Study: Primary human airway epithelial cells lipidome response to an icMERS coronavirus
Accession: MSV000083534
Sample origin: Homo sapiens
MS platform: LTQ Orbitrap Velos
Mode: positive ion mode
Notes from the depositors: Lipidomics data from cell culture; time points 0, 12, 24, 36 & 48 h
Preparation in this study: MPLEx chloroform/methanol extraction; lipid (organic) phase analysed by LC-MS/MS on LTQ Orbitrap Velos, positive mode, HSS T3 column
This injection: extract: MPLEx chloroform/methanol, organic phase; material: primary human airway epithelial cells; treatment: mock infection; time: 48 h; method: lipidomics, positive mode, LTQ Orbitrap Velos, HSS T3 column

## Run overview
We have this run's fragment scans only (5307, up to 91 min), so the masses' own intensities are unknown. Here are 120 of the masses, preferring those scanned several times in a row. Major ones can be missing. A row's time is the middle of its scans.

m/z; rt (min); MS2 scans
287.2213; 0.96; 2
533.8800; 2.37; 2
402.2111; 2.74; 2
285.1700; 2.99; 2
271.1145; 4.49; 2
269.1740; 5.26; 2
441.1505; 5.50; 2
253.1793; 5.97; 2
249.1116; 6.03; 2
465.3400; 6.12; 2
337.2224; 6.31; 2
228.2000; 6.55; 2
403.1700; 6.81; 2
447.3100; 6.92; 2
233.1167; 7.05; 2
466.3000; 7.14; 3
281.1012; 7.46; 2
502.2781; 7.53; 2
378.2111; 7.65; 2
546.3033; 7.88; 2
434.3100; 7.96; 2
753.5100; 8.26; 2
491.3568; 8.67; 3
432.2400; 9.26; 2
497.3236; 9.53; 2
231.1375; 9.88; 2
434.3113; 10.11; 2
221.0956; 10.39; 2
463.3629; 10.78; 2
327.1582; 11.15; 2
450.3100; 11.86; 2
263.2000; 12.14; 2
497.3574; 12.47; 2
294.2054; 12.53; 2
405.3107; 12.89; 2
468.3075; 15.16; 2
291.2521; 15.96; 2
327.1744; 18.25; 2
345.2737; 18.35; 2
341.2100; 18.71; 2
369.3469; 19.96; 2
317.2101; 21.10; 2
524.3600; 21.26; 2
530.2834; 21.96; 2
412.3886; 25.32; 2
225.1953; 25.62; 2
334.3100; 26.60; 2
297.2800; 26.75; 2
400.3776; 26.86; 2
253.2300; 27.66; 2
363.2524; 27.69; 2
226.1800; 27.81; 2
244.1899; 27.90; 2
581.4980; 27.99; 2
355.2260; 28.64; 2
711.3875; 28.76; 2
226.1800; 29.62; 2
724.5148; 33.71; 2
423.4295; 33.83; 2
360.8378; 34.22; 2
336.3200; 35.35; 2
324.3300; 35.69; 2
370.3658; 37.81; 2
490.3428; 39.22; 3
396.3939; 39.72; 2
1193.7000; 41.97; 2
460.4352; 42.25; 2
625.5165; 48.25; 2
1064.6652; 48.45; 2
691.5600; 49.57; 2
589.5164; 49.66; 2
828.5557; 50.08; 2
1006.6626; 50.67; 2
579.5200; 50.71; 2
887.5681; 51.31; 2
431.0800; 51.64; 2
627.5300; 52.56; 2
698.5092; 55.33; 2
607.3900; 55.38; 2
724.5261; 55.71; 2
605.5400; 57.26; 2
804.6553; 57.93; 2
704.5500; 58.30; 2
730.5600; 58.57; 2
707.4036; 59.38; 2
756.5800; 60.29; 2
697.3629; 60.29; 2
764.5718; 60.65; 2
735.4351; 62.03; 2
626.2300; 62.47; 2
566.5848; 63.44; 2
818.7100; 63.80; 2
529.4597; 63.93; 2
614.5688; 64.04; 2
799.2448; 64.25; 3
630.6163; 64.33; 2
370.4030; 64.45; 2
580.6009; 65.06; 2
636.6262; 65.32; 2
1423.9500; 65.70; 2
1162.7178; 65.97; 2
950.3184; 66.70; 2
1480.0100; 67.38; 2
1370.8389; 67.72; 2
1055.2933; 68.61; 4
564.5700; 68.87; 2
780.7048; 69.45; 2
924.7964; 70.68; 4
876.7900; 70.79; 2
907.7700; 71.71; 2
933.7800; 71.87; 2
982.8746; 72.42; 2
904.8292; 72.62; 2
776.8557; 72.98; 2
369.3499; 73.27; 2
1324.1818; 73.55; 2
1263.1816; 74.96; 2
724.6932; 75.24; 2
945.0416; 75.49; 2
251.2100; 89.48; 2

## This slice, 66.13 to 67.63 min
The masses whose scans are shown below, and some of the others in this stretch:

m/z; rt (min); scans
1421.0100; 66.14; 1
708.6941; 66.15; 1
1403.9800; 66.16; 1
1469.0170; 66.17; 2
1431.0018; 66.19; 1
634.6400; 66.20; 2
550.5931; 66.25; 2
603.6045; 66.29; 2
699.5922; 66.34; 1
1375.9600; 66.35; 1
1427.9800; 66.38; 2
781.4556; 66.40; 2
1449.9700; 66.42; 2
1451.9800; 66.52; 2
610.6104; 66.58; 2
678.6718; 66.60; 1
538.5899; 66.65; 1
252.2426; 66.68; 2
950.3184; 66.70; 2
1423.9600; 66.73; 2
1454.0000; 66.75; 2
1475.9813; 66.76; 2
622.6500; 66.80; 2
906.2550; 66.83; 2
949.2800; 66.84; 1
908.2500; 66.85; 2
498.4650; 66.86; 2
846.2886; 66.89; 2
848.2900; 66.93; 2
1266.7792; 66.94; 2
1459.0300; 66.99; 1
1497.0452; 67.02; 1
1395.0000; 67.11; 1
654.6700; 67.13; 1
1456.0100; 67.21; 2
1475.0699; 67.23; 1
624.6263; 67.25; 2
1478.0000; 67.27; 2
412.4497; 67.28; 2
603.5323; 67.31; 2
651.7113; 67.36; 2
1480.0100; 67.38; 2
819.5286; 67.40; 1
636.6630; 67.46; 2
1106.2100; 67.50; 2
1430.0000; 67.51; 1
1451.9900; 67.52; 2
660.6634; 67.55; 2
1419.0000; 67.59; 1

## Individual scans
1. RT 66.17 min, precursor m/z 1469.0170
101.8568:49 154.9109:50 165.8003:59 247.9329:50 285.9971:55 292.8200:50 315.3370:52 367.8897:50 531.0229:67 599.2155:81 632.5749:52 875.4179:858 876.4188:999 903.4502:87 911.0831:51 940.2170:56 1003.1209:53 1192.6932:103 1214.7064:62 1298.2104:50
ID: Tentative composition C81H148NO17P2+. A better scan would help confirm this. Much of the strong signal is not assigned to this ion.

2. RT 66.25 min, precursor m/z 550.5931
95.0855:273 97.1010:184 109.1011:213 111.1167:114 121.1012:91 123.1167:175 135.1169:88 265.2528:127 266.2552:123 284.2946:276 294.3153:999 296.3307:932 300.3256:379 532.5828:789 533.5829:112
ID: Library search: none. No confident formula. Precursor loses H2O to 532.5828. Small ions: 123.1167 C9H15+, 111.1167 C8H15+, 109.1011 C8H13+, 97.1010 C7H13+, 95.0855 C7H11+.

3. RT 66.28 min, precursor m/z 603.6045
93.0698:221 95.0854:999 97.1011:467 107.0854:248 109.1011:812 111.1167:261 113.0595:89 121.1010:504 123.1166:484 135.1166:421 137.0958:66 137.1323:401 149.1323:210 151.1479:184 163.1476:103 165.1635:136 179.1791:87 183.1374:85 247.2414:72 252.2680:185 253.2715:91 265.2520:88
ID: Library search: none. Candidate ion formulas, none certain: C41H79O2+ 0.81. Small ions: 123.1166 C9H15+, 121.1010 C9H13+, 109.1011 C8H13+, 97.1011 C7H13+, 95.0854 C7H11+.

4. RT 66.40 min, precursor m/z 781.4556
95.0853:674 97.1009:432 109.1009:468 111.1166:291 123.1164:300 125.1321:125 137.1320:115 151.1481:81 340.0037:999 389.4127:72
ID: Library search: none. No confident formula. Small ions: 123.1164 C9H15+, 111.1166 C8H15+, 109.1009 C8H13+, 97.1009 C7H13+, 95.0853 C7H11+.

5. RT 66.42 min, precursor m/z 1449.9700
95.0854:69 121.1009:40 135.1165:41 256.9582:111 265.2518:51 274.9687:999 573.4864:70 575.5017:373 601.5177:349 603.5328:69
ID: Tentative composition C79H144NaO17P2+.

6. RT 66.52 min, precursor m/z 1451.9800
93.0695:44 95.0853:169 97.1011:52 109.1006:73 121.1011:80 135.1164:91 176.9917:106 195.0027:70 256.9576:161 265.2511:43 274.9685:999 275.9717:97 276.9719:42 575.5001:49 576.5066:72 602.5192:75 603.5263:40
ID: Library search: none. No confident formula. Small ions: 135.1164 C10H15+, 121.1011 C9H13+, 109.1006 C8H13+, 97.1011 C7H13+, 95.0853 C7H11+.

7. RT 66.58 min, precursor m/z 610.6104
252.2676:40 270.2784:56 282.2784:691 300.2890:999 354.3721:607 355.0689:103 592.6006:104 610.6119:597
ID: [M+H]+ of Cer 39:0;O2, C39H79NO3.

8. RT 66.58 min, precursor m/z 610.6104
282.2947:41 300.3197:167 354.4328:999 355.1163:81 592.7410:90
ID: Composition C39H80NO3+; not identified further. A better scan would help confirm this.

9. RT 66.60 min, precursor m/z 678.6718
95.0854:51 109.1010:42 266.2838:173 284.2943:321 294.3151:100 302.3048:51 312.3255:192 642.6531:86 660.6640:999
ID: Likely formula C44H87NO3 ([M+H]+, ion C44H88NO3+). Likely class: Sphingolipids.

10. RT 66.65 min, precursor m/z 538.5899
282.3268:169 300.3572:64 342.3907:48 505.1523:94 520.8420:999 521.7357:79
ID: Composition C36H76NO+; not identified further. A better scan would help confirm this.

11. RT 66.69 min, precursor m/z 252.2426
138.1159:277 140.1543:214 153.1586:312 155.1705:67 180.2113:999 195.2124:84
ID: Composition C15H30N3+; not identified further. A better scan would help confirm this. Much of the strong signal is not assigned to this ion.

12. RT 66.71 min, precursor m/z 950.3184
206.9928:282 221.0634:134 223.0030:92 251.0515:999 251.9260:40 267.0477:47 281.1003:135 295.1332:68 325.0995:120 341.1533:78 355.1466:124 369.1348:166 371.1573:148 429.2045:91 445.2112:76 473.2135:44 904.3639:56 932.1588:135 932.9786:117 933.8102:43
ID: Likely siloxane background ion. A better scan would help confirm this.

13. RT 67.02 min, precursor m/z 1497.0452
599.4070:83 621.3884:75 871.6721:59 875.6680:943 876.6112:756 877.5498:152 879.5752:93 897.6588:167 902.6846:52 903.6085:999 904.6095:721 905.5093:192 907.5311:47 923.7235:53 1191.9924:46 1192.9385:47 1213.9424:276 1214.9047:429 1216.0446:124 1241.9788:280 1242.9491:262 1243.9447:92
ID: Tentative composition C83H152NO17P2+. Much of the strong signal is not assigned to this ion.

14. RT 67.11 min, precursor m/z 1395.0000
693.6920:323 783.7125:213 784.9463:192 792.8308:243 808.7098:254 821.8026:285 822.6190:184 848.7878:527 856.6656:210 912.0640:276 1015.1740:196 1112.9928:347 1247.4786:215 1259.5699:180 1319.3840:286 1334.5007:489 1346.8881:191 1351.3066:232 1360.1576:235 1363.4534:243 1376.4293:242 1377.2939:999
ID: Tentative composition C75H146NO17P2+. Much of the strong signal is not assigned to this ion.

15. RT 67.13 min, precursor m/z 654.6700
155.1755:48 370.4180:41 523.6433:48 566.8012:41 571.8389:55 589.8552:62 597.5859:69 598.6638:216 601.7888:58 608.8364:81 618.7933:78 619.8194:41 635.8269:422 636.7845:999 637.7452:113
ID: Likely inorganic or metal-containing ion.

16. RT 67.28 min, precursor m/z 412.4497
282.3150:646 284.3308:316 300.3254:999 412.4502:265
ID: Likely formula C27H58NO ([M]+, ion C27H58NO+). Likely class: Organonitrogen compounds.

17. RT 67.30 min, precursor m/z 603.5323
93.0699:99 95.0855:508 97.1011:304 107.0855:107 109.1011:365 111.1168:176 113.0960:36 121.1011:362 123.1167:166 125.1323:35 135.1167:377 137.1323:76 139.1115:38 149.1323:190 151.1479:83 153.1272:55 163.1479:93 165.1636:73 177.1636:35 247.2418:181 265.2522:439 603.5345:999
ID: Composition C39H71O4+; not identified further. Likely class: Glycerolipids.

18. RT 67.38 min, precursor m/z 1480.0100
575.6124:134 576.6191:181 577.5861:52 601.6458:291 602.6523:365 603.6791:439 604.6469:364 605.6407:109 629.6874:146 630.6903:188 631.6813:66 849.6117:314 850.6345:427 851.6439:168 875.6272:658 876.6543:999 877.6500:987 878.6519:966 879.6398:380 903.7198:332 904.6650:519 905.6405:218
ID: Tentative composition C81H148NaO17P2+. What was isolated is the M+2 isotope of that ion.

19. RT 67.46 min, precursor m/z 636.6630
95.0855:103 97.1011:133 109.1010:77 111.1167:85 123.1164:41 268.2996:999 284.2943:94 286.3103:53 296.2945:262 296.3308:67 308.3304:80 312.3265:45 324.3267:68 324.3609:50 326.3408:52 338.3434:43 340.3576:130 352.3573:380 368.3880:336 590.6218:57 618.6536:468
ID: Likely formula C42H85NO2 ([M+H]+, ion C42H86NO2+).
Chance of each structure for C42H85NO2 [M+H]+: N-[(2S,3R)-3-hydroxyoctadecan-2-yl]tetracosanamide, CCCCCCCCCCCCCCCCCCCCCCCC(=O)NC(C)C(O)CCCCCCCCCCCCCCC (12%); CCCCCCCCCCCCCCCCCCCCCCCC(=O)NCCC(O)CCCCCCCCCCCCCCC (in silico) (5%); N-(1-hydroxyoctadecan-2-yl)tetracosanamide, CCCCCCCCCCCCCCCCCCCCCCCC(=O)NC(CO)CCCCCCCCCCCCCCCC (3%); not listed (80%)

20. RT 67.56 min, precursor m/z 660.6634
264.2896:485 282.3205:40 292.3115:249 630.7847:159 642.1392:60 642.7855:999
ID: Composition C44H86NO2+; not identified further. A better scan would help confirm this. Much of the strong signal is not assigned to this ion.

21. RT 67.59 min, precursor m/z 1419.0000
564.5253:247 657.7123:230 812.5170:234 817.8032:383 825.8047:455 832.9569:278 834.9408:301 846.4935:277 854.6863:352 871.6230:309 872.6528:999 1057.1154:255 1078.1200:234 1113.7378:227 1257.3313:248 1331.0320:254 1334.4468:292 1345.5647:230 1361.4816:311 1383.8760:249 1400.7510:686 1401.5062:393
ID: Tentative composition C77H146NO17P2+. Much of the strong signal is not assigned to this ion.

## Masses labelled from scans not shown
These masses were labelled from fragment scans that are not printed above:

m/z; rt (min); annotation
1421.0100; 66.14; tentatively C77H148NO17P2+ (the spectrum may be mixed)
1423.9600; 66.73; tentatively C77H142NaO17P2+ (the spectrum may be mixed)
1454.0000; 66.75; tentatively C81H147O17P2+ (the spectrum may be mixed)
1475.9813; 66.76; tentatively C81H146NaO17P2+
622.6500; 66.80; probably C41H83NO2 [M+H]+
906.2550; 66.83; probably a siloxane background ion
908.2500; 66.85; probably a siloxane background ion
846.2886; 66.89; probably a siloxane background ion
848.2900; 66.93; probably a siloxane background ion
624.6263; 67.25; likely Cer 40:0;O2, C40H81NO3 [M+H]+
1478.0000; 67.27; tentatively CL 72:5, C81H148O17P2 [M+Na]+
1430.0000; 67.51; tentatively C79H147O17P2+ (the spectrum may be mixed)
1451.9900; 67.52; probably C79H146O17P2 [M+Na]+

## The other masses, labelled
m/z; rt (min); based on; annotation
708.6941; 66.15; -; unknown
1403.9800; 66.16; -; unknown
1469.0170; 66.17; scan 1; tentatively C81H148NO17P2+ (the spectrum may be mixed)
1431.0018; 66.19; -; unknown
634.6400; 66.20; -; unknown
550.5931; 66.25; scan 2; unknown
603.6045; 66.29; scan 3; unknown
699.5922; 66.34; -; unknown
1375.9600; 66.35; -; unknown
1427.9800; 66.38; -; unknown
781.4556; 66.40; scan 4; unknown
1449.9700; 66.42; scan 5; tentatively C79H144NaO17P2+
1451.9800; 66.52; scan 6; unknown
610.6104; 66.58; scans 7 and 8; Cer 39:0;O2, C39H79NO3 [M+H]+
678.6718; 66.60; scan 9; probably C44H87NO3 [M+H]+
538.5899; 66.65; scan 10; probably C36H76NO+
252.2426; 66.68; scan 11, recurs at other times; probably C15H30N3+ (the spectrum may be mixed) (perhaps background, or a peak's tail)
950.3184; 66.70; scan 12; probably a siloxane background ion
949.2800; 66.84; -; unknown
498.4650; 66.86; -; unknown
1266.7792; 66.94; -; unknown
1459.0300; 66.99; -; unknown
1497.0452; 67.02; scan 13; tentatively C83H152NO17P2+ (the spectrum may be mixed)
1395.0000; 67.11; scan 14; tentatively C75H146NO17P2+ (the spectrum may be mixed)
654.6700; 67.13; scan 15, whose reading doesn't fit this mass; unknown
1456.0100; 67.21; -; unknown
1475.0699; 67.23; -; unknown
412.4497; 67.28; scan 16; probably C27H58NO [M]+
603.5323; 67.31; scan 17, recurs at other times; C39H71O4+ (perhaps background, or a peak's tail)
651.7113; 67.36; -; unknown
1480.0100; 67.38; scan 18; perhaps an isotope peak of C81H148NaO17P2+
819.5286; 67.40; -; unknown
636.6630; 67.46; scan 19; probably C42H85NO2 [M+H]+
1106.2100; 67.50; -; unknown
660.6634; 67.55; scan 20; probably C44H86NO2+ (the spectrum may be mixed)
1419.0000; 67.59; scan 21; tentatively C77H146NO17P2+ (the spectrum may be mixed)